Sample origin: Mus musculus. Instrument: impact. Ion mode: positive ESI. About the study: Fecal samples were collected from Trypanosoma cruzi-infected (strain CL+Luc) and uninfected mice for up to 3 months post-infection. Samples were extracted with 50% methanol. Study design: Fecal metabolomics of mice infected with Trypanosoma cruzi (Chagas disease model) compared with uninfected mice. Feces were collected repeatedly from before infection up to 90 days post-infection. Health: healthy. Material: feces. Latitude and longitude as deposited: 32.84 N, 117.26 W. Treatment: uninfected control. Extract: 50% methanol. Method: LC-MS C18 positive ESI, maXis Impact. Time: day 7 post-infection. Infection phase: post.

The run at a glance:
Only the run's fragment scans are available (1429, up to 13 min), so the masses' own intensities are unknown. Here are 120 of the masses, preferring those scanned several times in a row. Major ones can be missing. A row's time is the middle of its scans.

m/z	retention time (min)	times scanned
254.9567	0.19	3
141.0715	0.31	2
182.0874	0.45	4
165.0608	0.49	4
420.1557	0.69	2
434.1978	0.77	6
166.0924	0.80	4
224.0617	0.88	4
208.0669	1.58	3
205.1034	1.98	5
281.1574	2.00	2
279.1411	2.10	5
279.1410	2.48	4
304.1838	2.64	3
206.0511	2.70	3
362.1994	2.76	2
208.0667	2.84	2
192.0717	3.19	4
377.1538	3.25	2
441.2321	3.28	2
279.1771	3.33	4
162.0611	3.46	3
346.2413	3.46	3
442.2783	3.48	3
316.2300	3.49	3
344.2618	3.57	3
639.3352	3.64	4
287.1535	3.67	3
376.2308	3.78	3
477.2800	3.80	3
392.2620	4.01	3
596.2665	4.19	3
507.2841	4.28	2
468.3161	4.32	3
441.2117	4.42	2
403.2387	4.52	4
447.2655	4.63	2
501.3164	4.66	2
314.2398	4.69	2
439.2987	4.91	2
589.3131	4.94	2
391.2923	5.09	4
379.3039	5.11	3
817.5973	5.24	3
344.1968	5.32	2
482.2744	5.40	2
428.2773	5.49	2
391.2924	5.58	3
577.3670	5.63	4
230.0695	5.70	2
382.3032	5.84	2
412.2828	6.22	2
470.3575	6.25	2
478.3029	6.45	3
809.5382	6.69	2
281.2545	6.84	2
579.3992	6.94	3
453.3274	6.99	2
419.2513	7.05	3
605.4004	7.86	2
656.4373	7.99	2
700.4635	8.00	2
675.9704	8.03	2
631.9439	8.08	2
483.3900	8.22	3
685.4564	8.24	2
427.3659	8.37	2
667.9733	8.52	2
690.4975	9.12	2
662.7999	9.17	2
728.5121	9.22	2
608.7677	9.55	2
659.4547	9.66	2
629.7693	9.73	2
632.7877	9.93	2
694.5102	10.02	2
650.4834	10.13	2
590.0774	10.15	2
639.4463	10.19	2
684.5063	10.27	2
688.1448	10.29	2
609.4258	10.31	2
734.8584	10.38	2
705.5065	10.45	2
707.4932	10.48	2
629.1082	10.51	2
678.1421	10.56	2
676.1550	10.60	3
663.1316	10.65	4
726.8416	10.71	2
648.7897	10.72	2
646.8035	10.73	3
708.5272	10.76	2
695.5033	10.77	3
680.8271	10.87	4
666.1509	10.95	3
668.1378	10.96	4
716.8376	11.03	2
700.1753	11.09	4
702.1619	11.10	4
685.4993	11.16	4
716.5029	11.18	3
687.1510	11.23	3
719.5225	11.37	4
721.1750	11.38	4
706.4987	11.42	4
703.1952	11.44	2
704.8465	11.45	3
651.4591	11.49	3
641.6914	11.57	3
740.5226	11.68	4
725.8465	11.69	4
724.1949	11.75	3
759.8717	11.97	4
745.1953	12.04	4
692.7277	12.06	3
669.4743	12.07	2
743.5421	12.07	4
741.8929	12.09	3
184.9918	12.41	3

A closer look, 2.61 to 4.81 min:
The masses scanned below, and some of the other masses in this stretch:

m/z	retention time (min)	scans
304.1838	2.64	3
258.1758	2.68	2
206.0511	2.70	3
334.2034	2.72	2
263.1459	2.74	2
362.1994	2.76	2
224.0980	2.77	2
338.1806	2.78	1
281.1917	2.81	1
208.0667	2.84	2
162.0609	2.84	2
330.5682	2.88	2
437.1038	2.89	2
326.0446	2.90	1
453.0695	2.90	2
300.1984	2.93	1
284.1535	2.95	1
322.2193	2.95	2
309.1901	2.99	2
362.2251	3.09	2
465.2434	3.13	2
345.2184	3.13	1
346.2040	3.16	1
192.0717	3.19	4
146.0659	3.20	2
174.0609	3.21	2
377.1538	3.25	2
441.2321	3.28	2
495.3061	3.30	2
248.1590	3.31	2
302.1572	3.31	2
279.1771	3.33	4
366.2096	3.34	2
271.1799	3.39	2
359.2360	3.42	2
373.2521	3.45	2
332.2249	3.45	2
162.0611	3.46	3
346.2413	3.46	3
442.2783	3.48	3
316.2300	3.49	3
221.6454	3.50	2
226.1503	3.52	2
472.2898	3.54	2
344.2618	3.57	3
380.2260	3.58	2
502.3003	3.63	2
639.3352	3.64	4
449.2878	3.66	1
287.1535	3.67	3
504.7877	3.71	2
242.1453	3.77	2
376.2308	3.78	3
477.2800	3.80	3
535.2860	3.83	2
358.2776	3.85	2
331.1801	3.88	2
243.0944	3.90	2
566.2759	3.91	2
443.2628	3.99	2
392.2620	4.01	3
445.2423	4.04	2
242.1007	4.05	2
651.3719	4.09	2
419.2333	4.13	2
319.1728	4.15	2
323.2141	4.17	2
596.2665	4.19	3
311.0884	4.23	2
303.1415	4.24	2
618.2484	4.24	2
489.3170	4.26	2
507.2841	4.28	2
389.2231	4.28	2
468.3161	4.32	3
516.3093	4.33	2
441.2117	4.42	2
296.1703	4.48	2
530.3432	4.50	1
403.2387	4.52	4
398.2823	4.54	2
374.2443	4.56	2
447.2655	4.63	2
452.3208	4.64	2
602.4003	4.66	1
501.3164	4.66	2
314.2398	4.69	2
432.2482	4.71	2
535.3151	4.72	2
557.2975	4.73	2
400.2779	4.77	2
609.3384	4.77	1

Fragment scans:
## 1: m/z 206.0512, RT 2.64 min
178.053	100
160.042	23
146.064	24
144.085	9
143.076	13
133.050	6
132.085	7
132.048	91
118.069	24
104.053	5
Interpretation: Ion C7H12NO4S+, likely [M+H]+ of C7H11NO4S; structure open. A better scan would help confirm this. Estimated probability 0.73.
Peak formulas, by exact mass: m/z 178.053 C6H12NO3S+ (CO lost); m/z 160.042 C6H10NO2S+ (CH2O2 lost); m/z 132.048 C5H10NOS+ (C2H2O3 lost); m/z 118.069 C5H12NS+ (C2O4 lost); m/z 104.053 C4H10NS+

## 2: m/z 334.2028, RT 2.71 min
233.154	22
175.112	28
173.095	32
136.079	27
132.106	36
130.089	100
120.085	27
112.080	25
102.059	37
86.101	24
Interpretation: Tentative composition C16H32NO4S+. The call may need more than this one scan. Much of the strong signal is not assigned to this ion.

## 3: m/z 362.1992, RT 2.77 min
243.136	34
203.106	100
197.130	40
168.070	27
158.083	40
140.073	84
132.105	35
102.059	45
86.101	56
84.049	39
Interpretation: No confident match or formula.

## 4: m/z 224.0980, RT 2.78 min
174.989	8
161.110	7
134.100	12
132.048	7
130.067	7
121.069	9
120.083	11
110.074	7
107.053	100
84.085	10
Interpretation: No annotation.

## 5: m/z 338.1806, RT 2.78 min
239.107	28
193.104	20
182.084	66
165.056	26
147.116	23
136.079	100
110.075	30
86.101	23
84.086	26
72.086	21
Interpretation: Unknown.

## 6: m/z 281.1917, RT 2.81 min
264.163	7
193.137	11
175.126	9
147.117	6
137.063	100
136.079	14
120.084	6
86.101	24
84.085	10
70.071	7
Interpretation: Formula candidates: C12H29N2O3S+, score 0.23.

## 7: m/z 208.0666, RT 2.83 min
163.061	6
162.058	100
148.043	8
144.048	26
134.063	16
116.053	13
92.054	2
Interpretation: Tentative composition C7H14NO4S+. This ion alone may not settle the call. Estimated probability 0.69.
Peak formulas, by exact mass: m/z 162.058 C6H12NO2S+ (CH2O2 lost); m/z 148.043 C5H10NO2S+ (C2H4O2 lost); m/z 144.048 C6H10NOS+ (CH2O2 + H2O lost); m/z 134.063 C5H12NOS+ (C2H2O3 lost); m/z 116.053 C5H10NS+ (C2H4O4 lost)

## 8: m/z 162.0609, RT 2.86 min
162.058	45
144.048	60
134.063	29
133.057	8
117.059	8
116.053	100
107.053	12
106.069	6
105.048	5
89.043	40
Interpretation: Ion C6H12NO2S+, likely [M+H]+ of C6H11NO2S; structure open. Estimated probability 0.83.
Peak formulas, by exact mass: m/z 162.058 C6H12NO2S+ (precursor); m/z 144.048 C6H10NOS+ (H2O lost); m/z 134.063 C5H12NOS+ (CO lost); m/z 116.053 C5H10NS+ (CH2O2 lost); m/z 107.053 C4H11OS+ (C2HNO lost); m/z 106.069 C4H12NS+ (C2O2 lost); m/z 89.043 C4H9S+ (C2H3NO2 lost)

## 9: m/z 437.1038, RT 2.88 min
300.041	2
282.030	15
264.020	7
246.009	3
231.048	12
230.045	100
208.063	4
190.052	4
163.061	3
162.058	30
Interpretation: Formula candidates: C19H21N2O8S+, score 0.13.

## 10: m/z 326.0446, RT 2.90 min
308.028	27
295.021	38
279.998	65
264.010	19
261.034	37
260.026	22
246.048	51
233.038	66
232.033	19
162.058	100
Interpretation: Likely metal adduct ion. Estimated probability 0.56.

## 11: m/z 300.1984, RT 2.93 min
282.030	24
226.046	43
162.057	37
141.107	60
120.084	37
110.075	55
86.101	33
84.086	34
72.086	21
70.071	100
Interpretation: No confident match or formula.

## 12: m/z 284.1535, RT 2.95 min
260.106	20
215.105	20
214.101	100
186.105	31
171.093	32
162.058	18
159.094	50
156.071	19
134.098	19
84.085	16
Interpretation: Formula candidates: C14H23ClN3O+, score 0.16.

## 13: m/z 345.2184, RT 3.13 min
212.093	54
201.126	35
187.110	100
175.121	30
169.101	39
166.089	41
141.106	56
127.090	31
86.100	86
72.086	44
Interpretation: Tentative composition C15H29N4O5+. A better scan would help confirm this. Much of the strong signal is not assigned to this ion.

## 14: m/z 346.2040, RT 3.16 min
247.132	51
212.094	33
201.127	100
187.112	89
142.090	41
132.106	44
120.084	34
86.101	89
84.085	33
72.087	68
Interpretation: Unknown.

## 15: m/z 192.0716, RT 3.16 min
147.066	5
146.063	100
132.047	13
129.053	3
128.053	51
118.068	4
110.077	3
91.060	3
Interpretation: Formula candidates: C7H14NO3S+, score 0.69. If right, neutral C7H13NO3S, [M+H]+. Assuming C7H14NO3S+: fragment formulas: 146.063 C6H12NOS+, 132.047 C5H10NOS+, 128.053 C6H10NS+.

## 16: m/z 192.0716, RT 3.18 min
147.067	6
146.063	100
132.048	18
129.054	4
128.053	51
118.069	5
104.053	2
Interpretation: Tentative composition C7H14NO3S+. A better scan would help confirm this. Estimated probability 0.72.
Peak formulas, by exact mass: m/z 146.063 C6H12NOS+ (CH2O2 lost); m/z 132.048 C5H10NOS+ (C2H4O2 lost); m/z 128.053 C6H10NS+ (CH2O2 + H2O lost); m/z 118.069 C5H12NS+ (C2H2O3 lost)
Possible structures for C7H13NO3S [M+H]+ (probability): N-acetyl-dl-methionine, CSCCC(NC(C)=O)C(=O)O (0.33); CC(=O)CNC(CCS)C(=O)O (0.03); something else (0.64)

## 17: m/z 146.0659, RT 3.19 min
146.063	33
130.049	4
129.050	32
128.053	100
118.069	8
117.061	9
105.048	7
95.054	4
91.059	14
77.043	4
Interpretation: Ion C6H12NOS+, likely [M+H]+ of C6H11NOS; structure open. Estimated probability 0.88.
Peak formulas, by exact mass: m/z 146.063 C6H12NOS+ (precursor); m/z 128.053 C6H10NS+ (H2O lost); m/z 118.069 C5H12NS+ (CO lost); m/z 91.059 C4H11S+ (C2HNO lost)

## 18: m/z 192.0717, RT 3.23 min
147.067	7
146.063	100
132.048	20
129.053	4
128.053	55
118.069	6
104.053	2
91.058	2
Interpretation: Ion C7H14NO3S+, likely [M+H]+ of C7H13NO3S; structure open. A better scan would help confirm this. Estimated probability 0.74.
Peak formulas, by exact mass: m/z 146.063 C6H12NOS+ (CH2O2 lost); m/z 132.048 C5H10NOS+ (C2H4O2 lost); m/z 128.053 C6H10NS+ (CH2O2 + H2O lost); m/z 118.069 C5H12NS+ (C2H2O3 lost)
Possible structures for C7H13NO3S [M+H]+ (probability): N-acetyl-dl-methionine, CSCCC(NC(C)=O)C(=O)O (0.37); CC(=O)CNC(CCS)C(=O)O (0.03); something else (0.60)

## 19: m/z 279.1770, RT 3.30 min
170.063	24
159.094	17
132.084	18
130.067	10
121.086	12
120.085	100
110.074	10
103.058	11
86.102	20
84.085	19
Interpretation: Formula candidates: C12H27N2O3S+, score 0.11.

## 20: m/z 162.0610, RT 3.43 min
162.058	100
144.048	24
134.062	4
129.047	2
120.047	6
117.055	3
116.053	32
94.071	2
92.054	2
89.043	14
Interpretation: Ion C6H12NO2S+, likely [M+H]+ of C6H11NO2S; structure open. Estimated probability 0.85.
Peak formulas, by exact mass: m/z 162.058 C6H12NO2S+ (precursor); m/z 144.048 C6H10NOS+ (H2O lost); m/z 120.047 C4H10NOS+ (C2H2O lost); m/z 116.053 C5H10NS+ (CH2O2 lost); m/z 92.054 C3H10NS+ (C3H2O2 lost); m/z 89.043 C4H9S+ (C2H3NO2 lost)

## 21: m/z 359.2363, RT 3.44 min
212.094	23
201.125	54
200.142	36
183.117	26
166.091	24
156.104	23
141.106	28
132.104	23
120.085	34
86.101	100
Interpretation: Unassigned.

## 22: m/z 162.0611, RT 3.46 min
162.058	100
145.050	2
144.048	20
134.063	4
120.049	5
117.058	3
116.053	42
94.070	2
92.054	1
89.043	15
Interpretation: Ion C6H12NO2S+, likely [M+H]+ of C6H11NO2S; structure open. Estimated probability 0.85.
Peak formulas, by exact mass: m/z 162.058 C6H12NO2S+ (precursor); m/z 144.048 C6H10NOS+ (H2O lost); m/z 134.063 C5H12NOS+ (CO lost); m/z 120.049 C4H10NOS+ (C2H2O lost); m/z 116.053 C5H10NS+ (CH2O2 lost); m/z 89.043 C4H9S+ (C2H3NO2 lost)

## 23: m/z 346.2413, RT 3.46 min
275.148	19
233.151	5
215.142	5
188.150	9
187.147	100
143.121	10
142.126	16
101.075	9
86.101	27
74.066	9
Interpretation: Tentative composition C21H32NO3+. A better scan would help confirm this.

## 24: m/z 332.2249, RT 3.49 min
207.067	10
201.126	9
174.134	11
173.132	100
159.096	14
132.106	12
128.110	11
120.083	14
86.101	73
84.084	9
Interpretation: Tentative composition C20H30NO3+. The call may need more than this one scan. Much of the strong signal is not assigned to this ion.

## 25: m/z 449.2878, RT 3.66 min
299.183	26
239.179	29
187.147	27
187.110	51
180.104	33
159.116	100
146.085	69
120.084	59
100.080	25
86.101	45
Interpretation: Unassigned.

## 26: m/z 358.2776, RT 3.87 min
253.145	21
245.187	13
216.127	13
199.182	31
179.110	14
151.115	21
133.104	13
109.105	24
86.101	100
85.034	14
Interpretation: Tentative composition C20H40NO2S+. The call may need more than this one scan. Much of the strong signal is not assigned to this ion.

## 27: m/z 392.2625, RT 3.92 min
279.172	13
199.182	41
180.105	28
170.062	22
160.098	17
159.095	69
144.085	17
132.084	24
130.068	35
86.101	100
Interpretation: No confident match or formula.

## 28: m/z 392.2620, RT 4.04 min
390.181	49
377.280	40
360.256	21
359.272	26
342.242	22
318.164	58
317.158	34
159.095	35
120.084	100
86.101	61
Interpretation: No confident match or formula.

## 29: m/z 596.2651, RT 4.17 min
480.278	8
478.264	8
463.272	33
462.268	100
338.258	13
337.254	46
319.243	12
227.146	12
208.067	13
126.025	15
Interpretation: [M+H]+ of C26H45NO10S2; a weak lead is 3-Sulfocholyltaurine, CC(CCC(=O)NCCS(=O)(=O)O)C1CCC2C3C(O)CC4CC(OS(=O)(=O)O)CCC4(C)C3CC(O)C12C or something close to it. Estimated probability 0.53. Class: Steroids and steroid derivatives.
Peak formulas, by exact mass: m/z 337.254 C24H33O+; m/z 319.243 C24H31+; m/z 208.067 C7H14NO4S+
Possible structures for C26H45NO10S2 [M+H]+ (probability): 3-Sulfocholyltaurine, CC(CCC(=O)NCCS(=O)(=O)O)C1CCC2C3C(O)CC4CC(OS(=O)(=O)O)CCC4(C)C3CC(O)C12C (0.40); CC(CCC(=O)NCCS(=O)(=O)O)C1CCC2C3C(OS(=O)(=O)O)CC4CC(O)CCC4(C)C3CC(O)C12C (0.13); CC(CCC(=O)NCCS(=O)(=O)O)C1CCC2C3C(OS(=O)(=O)O)C(O)C4CC(O)CCC4(C)C3CCC12C (0.06); something else (0.41)

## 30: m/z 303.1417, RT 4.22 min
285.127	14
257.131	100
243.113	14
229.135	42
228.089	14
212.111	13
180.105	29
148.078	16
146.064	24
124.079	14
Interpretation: Tentative composition C13H23N2O4S+. A better scan would help confirm this. Estimated probability 0.66.
Peak formulas, by exact mass: m/z 285.127 C13H21N2O3S+ (H2O lost); m/z 257.131 C12H21N2O2S+ (CH2O2 lost); m/z 212.111 C11H18NOS+ (C2H5NO3 lost); m/z 180.105 C7H18NO2S+; m/z 146.064 C6H12NOS+

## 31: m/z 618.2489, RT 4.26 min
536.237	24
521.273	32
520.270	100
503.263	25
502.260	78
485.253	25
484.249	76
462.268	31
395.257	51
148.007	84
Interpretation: Elutes with scan 29, and together they fit one molecule, C26H45NO10S2, as [M+H]+ there and [M+Na]+ here. Going by this scan only: Tentative composition C26H46NNaO10PS+. Estimated probability 0.58.
Peak formulas, by exact mass: m/z 148.007 C4H6NO3S+
Possible structures for C26H46NO10PS [M+Na]+ (probability): CC(CCC(=O)NCCS(=O)(=O)O)C1CCC2C3C(O)CC4CC(OP(=O)(O)O)CCC4(C)C3CC(O)C12C (0.15); something else (0.85)

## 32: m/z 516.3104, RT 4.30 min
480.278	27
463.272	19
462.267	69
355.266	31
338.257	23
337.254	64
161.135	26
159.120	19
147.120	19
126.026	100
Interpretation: Not annotated.

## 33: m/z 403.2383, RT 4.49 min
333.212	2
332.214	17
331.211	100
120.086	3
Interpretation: Formula candidates: C26H31N2O2+, score 0.14.

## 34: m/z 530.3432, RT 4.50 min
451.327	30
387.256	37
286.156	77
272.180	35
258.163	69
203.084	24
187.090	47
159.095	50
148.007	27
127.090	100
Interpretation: Not annotated.

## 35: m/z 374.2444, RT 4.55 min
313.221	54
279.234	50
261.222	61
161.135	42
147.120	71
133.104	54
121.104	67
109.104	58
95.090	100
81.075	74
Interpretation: Unknown.

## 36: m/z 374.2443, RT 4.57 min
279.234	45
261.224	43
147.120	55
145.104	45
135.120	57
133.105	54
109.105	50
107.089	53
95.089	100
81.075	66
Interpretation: No confident match or formula.

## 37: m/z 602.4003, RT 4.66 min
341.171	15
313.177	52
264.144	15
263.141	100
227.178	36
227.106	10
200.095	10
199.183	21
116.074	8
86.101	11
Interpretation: Tentative composition C32H52N5O6+. A better scan would help confirm this. Estimated probability 0.73.
Peak formulas, by exact mass: m/z 341.171 C16H25N2O6+; m/z 313.177 C15H25N2O5+; m/z 263.141 C14H19N2O3+; m/z 227.178 C12H23N2O2+; m/z 199.183 C11H23N2O+

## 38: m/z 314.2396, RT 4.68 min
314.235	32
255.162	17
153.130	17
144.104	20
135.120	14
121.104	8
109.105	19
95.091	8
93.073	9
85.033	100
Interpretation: Unknown.

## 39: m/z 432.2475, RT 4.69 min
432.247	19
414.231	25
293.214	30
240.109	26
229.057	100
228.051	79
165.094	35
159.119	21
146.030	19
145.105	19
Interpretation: Not annotated.

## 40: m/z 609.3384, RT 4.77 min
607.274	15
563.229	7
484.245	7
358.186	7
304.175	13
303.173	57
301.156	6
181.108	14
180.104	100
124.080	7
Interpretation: Ion C33H45N4O7+, likely [M+H]+ of C33H44N4O7; structure open. Estimated probability 0.83.
Peak formulas, by exact mass: m/z 484.245 C26H34N3O6+; m/z 358.186 C17H28NO7+; m/z 303.173 C17H23N2O3+; m/z 301.156 C17H21N2O3+; m/z 180.104 C10H14NO2+

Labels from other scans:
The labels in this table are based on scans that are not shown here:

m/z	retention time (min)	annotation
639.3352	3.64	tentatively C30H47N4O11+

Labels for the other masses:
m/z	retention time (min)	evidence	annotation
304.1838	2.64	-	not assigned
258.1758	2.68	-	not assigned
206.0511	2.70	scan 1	probably C7H11NO4S [M+H]+
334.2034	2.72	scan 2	tentatively C16H32NO4S+ (the spectrum may be mixed)
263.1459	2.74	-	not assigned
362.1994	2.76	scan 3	not assigned
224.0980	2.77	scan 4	not assigned
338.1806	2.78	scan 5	not assigned
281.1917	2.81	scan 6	not assigned
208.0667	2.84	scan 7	tentatively C7H14NO4S+
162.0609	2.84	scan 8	probably C6H11NO2S [M+H]+
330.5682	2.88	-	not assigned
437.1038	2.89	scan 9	not assigned
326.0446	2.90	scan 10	probably a metal adduct ion
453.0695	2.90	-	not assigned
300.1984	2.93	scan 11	not assigned
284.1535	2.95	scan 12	not assigned
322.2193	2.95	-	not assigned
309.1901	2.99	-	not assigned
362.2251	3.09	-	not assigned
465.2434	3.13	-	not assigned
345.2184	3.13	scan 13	tentatively C15H29N4O5+ (the spectrum may be mixed)
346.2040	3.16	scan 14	not assigned
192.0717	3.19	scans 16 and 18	probably C7H13NO3S [M+H]+
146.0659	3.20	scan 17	probably C6H11NOS [M+H]+
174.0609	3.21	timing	probably [M+H-H2O]+ of the molecule that gives 192.0717 (C7H13NO3S)
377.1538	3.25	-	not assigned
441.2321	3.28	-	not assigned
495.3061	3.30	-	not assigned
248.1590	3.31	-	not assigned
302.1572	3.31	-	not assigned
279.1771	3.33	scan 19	not assigned
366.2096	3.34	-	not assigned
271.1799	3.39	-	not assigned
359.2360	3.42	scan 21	not assigned
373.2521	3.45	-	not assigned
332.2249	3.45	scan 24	tentatively C20H30NO3+ (the spectrum may be mixed)
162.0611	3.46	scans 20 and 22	probably C6H11NO2S [M+H]+
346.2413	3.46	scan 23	tentatively C21H32NO3+
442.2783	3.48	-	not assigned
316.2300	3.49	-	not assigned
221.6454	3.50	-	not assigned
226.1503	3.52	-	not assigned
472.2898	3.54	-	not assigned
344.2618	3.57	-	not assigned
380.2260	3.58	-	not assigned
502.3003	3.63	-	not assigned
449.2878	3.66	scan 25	not assigned
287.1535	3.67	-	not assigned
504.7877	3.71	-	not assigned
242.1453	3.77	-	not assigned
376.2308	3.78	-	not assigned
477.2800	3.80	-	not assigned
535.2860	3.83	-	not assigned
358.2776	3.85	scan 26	tentatively C20H40NO2S+ (the spectrum may be mixed)
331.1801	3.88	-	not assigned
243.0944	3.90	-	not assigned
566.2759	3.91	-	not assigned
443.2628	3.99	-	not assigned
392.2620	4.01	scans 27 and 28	not assigned
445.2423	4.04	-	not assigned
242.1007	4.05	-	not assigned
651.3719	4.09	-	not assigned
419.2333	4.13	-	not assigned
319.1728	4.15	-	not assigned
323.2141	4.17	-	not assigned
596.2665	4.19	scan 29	tentatively 3-Sulfocholyltaurine or an isomer, C26H45NO10S2 [M+H]+
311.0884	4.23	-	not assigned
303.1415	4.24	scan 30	tentatively C13H23N2O4S+
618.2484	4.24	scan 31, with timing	tentatively C26H46NNaO10PS+, though it may just be [M+Na]+ of the molecule that gives 596.2665 (tentatively 3-Sulfocholyltaurine or an isomer)
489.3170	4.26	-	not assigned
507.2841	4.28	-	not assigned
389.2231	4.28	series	likely a PEG-type polymer or detergent, one of a series with steps of C2H4O
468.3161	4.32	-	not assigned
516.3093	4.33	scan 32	not assigned
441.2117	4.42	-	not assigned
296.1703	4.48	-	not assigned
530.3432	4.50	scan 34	not assigned
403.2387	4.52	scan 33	not assigned
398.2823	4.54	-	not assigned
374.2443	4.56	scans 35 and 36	not assigned
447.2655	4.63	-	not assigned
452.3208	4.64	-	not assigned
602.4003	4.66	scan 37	tentatively C32H52N5O6+
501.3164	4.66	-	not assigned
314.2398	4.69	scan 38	not assigned
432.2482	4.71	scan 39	not assigned
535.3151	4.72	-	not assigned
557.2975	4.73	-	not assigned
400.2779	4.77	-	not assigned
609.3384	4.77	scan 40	probably C33H44N4O7 [M+H]+

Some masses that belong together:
- At 3.19 min, 2 masses probably come from one molecule, C7H13NO3S: 192.0717 [M+H]+ and 174.0609 [M+H-H2O]+.